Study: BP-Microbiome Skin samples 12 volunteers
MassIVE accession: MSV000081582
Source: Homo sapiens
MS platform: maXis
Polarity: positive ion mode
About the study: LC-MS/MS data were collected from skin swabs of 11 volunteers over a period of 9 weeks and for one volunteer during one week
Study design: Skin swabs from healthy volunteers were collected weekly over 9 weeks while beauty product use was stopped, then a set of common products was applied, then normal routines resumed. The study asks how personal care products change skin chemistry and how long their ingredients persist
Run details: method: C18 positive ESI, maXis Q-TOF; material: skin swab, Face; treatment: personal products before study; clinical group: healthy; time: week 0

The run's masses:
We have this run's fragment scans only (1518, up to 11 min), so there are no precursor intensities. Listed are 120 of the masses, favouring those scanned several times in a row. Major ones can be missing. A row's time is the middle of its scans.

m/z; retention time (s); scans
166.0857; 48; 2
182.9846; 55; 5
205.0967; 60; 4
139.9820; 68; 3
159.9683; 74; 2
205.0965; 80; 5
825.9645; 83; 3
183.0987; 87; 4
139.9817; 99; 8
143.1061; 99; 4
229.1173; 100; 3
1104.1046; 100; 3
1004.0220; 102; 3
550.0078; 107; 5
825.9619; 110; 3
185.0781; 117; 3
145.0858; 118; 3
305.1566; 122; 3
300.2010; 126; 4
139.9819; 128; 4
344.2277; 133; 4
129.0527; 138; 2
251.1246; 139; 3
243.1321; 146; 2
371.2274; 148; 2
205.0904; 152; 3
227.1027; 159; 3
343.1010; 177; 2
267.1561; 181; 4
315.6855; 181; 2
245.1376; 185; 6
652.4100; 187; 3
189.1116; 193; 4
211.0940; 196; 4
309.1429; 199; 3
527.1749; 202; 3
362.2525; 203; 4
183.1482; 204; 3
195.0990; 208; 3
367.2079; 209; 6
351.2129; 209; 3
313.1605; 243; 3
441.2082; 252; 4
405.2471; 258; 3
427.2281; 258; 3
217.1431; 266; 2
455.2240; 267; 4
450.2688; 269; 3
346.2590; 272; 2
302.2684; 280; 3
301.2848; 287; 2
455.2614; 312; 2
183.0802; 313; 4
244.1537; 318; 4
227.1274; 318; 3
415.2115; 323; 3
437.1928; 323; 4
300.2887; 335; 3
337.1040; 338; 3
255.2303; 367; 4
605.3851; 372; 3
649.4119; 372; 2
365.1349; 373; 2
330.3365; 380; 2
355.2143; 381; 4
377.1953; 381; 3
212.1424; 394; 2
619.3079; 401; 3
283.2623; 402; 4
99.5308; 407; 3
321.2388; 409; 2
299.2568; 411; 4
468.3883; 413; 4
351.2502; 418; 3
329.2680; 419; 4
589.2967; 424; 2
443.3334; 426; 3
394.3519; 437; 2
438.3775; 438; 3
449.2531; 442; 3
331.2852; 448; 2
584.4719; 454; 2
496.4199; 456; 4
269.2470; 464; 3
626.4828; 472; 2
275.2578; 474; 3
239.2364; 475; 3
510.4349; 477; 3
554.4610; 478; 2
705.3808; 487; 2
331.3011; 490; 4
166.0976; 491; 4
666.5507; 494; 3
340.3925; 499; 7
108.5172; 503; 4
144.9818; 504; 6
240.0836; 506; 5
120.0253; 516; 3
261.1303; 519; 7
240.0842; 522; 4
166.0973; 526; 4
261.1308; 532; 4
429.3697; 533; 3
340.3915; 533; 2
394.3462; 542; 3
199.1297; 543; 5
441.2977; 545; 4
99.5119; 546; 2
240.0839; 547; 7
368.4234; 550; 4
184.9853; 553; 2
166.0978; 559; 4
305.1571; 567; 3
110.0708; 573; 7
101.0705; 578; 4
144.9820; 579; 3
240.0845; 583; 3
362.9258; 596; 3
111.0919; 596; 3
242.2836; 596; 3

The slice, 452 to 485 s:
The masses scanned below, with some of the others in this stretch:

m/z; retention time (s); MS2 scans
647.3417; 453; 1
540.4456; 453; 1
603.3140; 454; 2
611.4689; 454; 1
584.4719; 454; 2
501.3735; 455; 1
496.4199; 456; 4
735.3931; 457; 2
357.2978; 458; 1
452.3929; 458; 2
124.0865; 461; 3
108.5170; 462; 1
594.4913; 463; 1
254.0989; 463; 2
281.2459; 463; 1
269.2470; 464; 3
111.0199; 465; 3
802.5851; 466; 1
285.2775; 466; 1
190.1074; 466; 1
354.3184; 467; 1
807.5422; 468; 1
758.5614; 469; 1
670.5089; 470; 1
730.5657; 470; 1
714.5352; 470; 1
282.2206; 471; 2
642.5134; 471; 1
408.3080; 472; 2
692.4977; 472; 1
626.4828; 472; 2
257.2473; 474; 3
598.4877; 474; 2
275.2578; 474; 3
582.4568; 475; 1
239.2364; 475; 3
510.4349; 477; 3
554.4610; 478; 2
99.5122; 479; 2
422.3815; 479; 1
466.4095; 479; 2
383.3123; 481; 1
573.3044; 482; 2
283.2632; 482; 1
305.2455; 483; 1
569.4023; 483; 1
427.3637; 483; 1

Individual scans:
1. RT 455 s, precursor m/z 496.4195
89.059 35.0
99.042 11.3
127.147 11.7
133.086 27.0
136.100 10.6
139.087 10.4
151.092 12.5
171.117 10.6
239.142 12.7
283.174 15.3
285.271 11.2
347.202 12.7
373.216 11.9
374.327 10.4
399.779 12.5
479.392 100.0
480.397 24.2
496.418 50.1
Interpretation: Tentative composition C26H58NO7+. This scan alone may not settle the call. (p = 0.72).
Possible structures for C26H54O7 [M+NH4]+ (probability):
- 3,6,9,12,15,18-Hexaoxadotriacontan-1-ol, CCCCCCCCCCCCCCOCCOCCOCCOCCOCCOCCO (0.30)
- other (0.70)
Peak assignments:
- 127.147 = C9H19+
- 171.117 = C13H15+
- 283.174 = C12H27O7+
- 479.392 = C26H55O7+
- 496.418 = precursor

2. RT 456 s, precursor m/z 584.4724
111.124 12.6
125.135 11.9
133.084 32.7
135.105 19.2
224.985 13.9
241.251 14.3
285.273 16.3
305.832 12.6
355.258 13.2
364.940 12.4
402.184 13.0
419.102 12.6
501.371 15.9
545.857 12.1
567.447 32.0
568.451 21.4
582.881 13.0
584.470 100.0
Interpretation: Tentative composition C30H66NO9+.

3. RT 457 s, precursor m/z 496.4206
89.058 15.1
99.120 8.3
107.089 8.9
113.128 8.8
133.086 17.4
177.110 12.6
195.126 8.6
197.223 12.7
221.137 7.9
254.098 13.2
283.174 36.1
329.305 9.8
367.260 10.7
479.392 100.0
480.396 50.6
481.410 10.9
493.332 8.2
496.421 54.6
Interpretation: Tentative composition C26H58NO7+. (p = 0.64).
Possible structures for C26H54O7 [M+NH4]+ (probability):
- 3,6,9,12,15,18-Hexaoxadotriacontan-1-ol, CCCCCCCCCCCCCCOCCOCCOCCOCCOCCOCCO (0.38)
- other (0.62)
Peak assignments:
- 283.174 = C12H27O7+
- 479.392 = C26H55O7+
- 496.421 = precursor

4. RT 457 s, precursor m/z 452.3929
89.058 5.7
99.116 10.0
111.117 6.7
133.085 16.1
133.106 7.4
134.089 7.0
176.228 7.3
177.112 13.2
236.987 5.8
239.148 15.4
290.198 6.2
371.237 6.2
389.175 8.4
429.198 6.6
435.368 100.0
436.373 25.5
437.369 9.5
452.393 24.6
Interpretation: C24H54NO6+; most likely C24H50O6 as [M+NH4]+. No structure assigned. (p = 0.92). Likely class: Organooxygen compounds. This scan alone may not settle the call.
Possible structures for C24H50O6 [M+NH4]+ (probability):
- CCCCCCCCCCCCCCOCCOCCOCCOCCOCCO (0.47)
- other (0.53)
Peak assignments:
- 99.116 = C7H15+
- 111.117 = C8H15+
- 239.148 = C10H23O6+
- 435.368 = C24H51O6+
- 452.393 = precursor

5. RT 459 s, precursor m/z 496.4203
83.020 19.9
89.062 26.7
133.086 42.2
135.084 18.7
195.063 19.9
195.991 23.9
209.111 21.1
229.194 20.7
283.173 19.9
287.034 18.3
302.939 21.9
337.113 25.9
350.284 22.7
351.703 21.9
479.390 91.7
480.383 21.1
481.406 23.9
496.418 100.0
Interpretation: Tentative composition C26H58NO7+. Much of the strong signal is not assigned to this ion.

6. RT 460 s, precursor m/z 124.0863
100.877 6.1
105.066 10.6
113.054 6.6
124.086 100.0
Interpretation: Tentative composition C6H10N3+. This scan alone may not settle the call.

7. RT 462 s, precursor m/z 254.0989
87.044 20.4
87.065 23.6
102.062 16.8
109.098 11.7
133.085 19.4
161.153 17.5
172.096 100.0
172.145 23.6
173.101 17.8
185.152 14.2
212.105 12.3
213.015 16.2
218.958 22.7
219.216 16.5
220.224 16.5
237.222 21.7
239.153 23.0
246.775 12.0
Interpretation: Small ions: 87.044 C4H7O2+.

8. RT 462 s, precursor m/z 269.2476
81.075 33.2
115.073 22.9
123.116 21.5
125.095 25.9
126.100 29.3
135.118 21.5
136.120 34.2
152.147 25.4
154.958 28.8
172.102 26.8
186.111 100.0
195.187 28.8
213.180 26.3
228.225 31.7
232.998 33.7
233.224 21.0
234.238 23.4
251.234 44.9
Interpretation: Tentative composition C17H33O2+. Much of the strong signal is not assigned to this ion.

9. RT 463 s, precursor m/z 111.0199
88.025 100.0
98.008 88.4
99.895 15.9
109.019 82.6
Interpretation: Tentative composition C2H8O3P+. This scan alone may not settle the call.

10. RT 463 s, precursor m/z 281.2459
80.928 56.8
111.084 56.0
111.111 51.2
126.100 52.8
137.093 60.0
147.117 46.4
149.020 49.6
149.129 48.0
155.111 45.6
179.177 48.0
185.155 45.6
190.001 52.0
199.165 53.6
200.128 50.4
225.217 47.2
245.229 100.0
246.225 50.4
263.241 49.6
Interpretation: Composition C18H33O2+; not identified further. This scan alone may not settle the call. Much of the strong signal is not assigned to this ion.

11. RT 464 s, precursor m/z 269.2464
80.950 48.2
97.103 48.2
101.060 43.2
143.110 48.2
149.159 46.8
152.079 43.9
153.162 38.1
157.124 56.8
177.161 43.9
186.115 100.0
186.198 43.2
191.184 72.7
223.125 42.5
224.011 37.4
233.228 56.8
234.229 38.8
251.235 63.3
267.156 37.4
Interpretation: Tentative composition C17H33O2+. Much of the strong signal is not assigned to this ion.

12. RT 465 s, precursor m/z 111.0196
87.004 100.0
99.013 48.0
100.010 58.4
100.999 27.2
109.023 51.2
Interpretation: Tentative composition C2H8O3P+. This scan alone may not settle the call.

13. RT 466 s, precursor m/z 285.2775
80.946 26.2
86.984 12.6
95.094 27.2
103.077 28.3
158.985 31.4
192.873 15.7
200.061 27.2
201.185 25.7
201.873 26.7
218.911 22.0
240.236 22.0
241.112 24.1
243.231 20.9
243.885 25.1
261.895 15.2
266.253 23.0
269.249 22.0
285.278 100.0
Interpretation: Tentative composition C18H37O2+. This scan alone may not settle the call. Much of the strong signal is not assigned to this ion.

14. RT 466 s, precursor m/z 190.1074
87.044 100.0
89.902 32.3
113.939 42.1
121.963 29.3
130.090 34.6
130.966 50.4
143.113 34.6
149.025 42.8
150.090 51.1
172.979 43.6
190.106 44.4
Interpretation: Tentative composition C8H16NO4+. Much of the strong signal is not assigned to this ion.

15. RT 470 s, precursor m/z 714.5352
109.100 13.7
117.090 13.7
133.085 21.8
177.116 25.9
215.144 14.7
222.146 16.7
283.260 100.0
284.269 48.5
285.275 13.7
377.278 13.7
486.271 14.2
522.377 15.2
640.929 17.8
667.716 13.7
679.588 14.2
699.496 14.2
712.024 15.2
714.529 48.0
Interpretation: Composition C36H76NO12+; not identified further. This scan alone may not settle the call.

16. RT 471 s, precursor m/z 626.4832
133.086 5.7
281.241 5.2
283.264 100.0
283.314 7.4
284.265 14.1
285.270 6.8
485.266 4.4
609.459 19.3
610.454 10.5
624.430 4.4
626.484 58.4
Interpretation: Tentatively CCCCCCCCCCCCCCCC(=O)OCCOCCOCCOCCOCCOCCOCCOCCO or a related isomer (C32H64O10, [M+NH4]+). (p = 0.69).
Peak assignments:
- 133.086 = C6H13O3+
- 283.264 = C18H35O2+
- 609.459 = C32H65O10+
- 610.454 = C31H64NO10+
- 626.484 = precursor

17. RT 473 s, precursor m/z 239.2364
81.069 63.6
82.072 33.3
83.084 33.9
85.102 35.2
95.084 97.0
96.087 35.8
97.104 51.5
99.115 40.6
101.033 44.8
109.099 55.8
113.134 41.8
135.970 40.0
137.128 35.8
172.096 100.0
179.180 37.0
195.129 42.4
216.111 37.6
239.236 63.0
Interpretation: Tentative composition C16H31O+. Much of the strong signal is not assigned to this ion.

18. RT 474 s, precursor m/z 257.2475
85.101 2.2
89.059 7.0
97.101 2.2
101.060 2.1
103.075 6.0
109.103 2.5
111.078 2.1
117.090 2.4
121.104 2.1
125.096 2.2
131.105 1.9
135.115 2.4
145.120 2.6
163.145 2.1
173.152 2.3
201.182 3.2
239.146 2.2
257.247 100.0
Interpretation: Composition C16H33O2+; not identified further.

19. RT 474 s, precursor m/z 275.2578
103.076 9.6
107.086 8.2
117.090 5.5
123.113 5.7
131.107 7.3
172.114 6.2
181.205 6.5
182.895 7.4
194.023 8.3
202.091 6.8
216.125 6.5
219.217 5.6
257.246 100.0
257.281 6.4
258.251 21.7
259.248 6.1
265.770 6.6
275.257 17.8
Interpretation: C16H35O3+; most likely C16H34O3 as [M+H]+. No structure assigned. This scan alone may not settle the call. (p = 0.80).
Peak assignments:
- 103.076 = C5H11O2+
- 107.086 = C8H11+
- 117.090 = C6H13O2+
- 131.107 = C7H15O2+
- 257.246 = C16H33O2+
- 275.257 = precursor

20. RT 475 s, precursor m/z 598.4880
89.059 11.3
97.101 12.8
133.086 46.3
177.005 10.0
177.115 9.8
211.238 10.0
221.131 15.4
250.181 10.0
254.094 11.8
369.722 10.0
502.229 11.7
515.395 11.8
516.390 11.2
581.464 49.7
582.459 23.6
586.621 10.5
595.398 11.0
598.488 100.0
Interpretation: Tentative composition C31H68NO9+. This scan alone may not settle the call.

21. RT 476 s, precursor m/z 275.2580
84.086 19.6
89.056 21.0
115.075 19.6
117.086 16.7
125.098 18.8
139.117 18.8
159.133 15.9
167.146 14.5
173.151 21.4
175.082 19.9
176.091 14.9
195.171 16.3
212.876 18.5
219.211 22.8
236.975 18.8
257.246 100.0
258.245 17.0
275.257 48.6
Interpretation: Composition C16H35O3+; not identified further. Another ion of the same compound would help confirm this.

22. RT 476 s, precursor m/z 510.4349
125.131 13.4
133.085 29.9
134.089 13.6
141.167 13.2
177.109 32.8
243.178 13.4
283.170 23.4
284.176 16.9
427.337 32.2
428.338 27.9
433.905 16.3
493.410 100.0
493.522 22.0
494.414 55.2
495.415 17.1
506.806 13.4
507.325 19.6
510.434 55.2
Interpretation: Composition C27H60NO7+; not identified further. This scan alone may not settle the call. Much of the strong signal is not assigned to this ion.

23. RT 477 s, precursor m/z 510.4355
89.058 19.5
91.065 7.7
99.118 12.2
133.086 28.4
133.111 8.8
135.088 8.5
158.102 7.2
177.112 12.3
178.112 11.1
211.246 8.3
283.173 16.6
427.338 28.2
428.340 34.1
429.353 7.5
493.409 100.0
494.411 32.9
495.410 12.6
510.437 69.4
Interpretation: Tentative composition C27H60NO7+. Another ion of the same compound would help confirm this. (p = 0.83).
Peak assignments:
- 99.118 = C7H15+
- 283.173 = C12H27O7+
- 429.353 = C25H49O5+
- 493.409 = C27H57O7+
- 510.437 = precursor

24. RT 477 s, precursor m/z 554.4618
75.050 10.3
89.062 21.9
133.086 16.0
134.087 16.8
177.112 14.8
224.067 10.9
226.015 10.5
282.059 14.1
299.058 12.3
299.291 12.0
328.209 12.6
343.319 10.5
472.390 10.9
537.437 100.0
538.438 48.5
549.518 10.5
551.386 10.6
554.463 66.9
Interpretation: Tentative composition C29H64NO8+. Another ion of the same compound would help confirm this.

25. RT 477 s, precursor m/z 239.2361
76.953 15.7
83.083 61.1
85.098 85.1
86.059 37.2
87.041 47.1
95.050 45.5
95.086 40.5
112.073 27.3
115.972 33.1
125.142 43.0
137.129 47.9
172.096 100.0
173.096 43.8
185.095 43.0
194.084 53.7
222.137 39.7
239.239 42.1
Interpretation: Composition C16H31O+; not identified further. This scan alone may not settle the call. Much of the strong signal is not assigned to this ion.

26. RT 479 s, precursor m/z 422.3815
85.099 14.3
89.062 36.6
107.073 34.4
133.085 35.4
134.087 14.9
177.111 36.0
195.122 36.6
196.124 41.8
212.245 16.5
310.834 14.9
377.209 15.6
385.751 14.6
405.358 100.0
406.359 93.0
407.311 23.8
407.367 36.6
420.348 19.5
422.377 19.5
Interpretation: Tentative composition C23H52NO5+. This scan alone may not settle the call. Much of the strong signal is not assigned to this ion.

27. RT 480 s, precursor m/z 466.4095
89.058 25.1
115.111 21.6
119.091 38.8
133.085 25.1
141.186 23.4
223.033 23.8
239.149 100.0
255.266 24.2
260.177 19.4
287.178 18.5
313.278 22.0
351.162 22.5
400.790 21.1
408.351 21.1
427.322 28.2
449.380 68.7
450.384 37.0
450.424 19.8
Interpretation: Tentative composition C25H56NO6+. This scan alone may not settle the call.

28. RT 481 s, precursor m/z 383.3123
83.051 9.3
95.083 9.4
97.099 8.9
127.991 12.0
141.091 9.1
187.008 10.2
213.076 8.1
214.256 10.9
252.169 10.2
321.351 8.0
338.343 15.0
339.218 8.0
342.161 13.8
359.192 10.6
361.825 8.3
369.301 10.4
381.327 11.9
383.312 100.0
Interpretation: Tentative composition C21H44NaO4+. Another ion of the same compound would help confirm this.

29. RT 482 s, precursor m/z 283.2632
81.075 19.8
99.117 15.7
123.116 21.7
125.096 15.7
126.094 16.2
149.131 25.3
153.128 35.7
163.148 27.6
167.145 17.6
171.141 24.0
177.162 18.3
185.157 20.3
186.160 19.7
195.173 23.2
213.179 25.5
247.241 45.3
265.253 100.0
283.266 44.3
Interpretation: Composition C18H35O2+; not identified further. (p = 1.00).
Peak assignments:
- 99.117 = C7H15+
- 123.116 = C9H15+
- 125.096 = C8H13O+
- 153.128 = C10H17O+
- 195.173 = C13H23O+
- 247.241 = C18H31+
- 265.253 = C18H33O+

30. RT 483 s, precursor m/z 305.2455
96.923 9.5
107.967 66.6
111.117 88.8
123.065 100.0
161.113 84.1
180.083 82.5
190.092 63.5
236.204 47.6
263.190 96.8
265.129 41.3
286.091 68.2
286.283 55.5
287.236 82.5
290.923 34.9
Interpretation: Composition C18H34NaO2+; not identified further. Another ion of the same compound would help confirm this. Much of the strong signal is not assigned to this ion.

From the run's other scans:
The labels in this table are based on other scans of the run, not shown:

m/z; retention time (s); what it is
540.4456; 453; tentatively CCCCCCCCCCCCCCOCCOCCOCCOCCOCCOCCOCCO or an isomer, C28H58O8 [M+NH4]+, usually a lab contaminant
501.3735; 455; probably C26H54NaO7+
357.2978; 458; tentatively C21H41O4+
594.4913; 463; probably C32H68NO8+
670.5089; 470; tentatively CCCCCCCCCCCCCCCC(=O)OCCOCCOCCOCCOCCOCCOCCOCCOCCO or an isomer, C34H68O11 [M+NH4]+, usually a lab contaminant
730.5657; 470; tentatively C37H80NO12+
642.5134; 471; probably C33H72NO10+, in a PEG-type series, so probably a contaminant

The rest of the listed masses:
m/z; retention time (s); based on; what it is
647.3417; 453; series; likely an ethoxylated polymer, in a series 44.026 Da apart in neutral mass
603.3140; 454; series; likely an ethoxylated polymer, in a series 44.026 Da apart in neutral mass
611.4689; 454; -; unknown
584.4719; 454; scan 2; tentatively C30H66NO9+
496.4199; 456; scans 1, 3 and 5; tentatively C26H58NO7+
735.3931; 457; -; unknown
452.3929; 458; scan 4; probably C24H50O6 [M+NH4]+
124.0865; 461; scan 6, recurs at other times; tentatively C6H10N3+ (perhaps background, or a peak's tail)
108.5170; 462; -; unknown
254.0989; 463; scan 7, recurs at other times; unknown (perhaps background, or a peak's tail)
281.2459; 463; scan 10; probably C18H33O2+ (the spectrum may be mixed)
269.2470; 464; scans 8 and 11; tentatively C17H33O2+ (the spectrum may be mixed)
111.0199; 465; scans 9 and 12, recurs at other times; tentatively C2H8O3P+ (perhaps background, or a peak's tail)
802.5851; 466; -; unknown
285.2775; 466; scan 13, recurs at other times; tentatively C18H37O2+ (the spectrum may be mixed) (perhaps background, or a peak's tail)
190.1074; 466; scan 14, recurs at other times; tentatively C8H16NO4+ (the spectrum may be mixed) (perhaps background, or a peak's tail)
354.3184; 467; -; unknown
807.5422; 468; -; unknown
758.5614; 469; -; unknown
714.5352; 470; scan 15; probably C36H76NO12+
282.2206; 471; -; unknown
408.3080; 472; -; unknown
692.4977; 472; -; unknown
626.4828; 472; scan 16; tentatively CCCCCCCCCCCCCCCC(=O)OCCOCCOCCOCCOCCOCCOCCOCCO or an isomer, C32H64O10 [M+NH4]+, usually a lab contaminant
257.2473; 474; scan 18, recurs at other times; probably C16H33O2+ (perhaps background, or a peak's tail)
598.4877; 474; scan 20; tentatively C31H68NO9+, in a PEG-type series, so probably a contaminant
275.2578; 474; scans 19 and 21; probably C16H34O3 [M+H]+
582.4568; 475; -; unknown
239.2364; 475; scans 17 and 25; tentatively C16H31O+ (the spectrum may be mixed)
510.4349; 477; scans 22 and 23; probably C27H60NO7+ (the spectrum may be mixed), in a PEG-type series, so probably a contaminant
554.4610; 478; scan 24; tentatively C29H64NO8+, in a PEG-type series, so probably a contaminant
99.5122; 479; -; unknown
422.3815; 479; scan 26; tentatively C23H52NO5+ (the spectrum may be mixed), in a PEG-type series, so probably a contaminant
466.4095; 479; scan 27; tentatively C25H56NO6+, in a PEG-type series, so probably a contaminant
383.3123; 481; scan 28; tentatively C21H44NaO4+
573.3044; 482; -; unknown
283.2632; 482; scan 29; C18H35O2+
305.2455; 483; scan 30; probably C18H34NaO2+ (the spectrum may be mixed)
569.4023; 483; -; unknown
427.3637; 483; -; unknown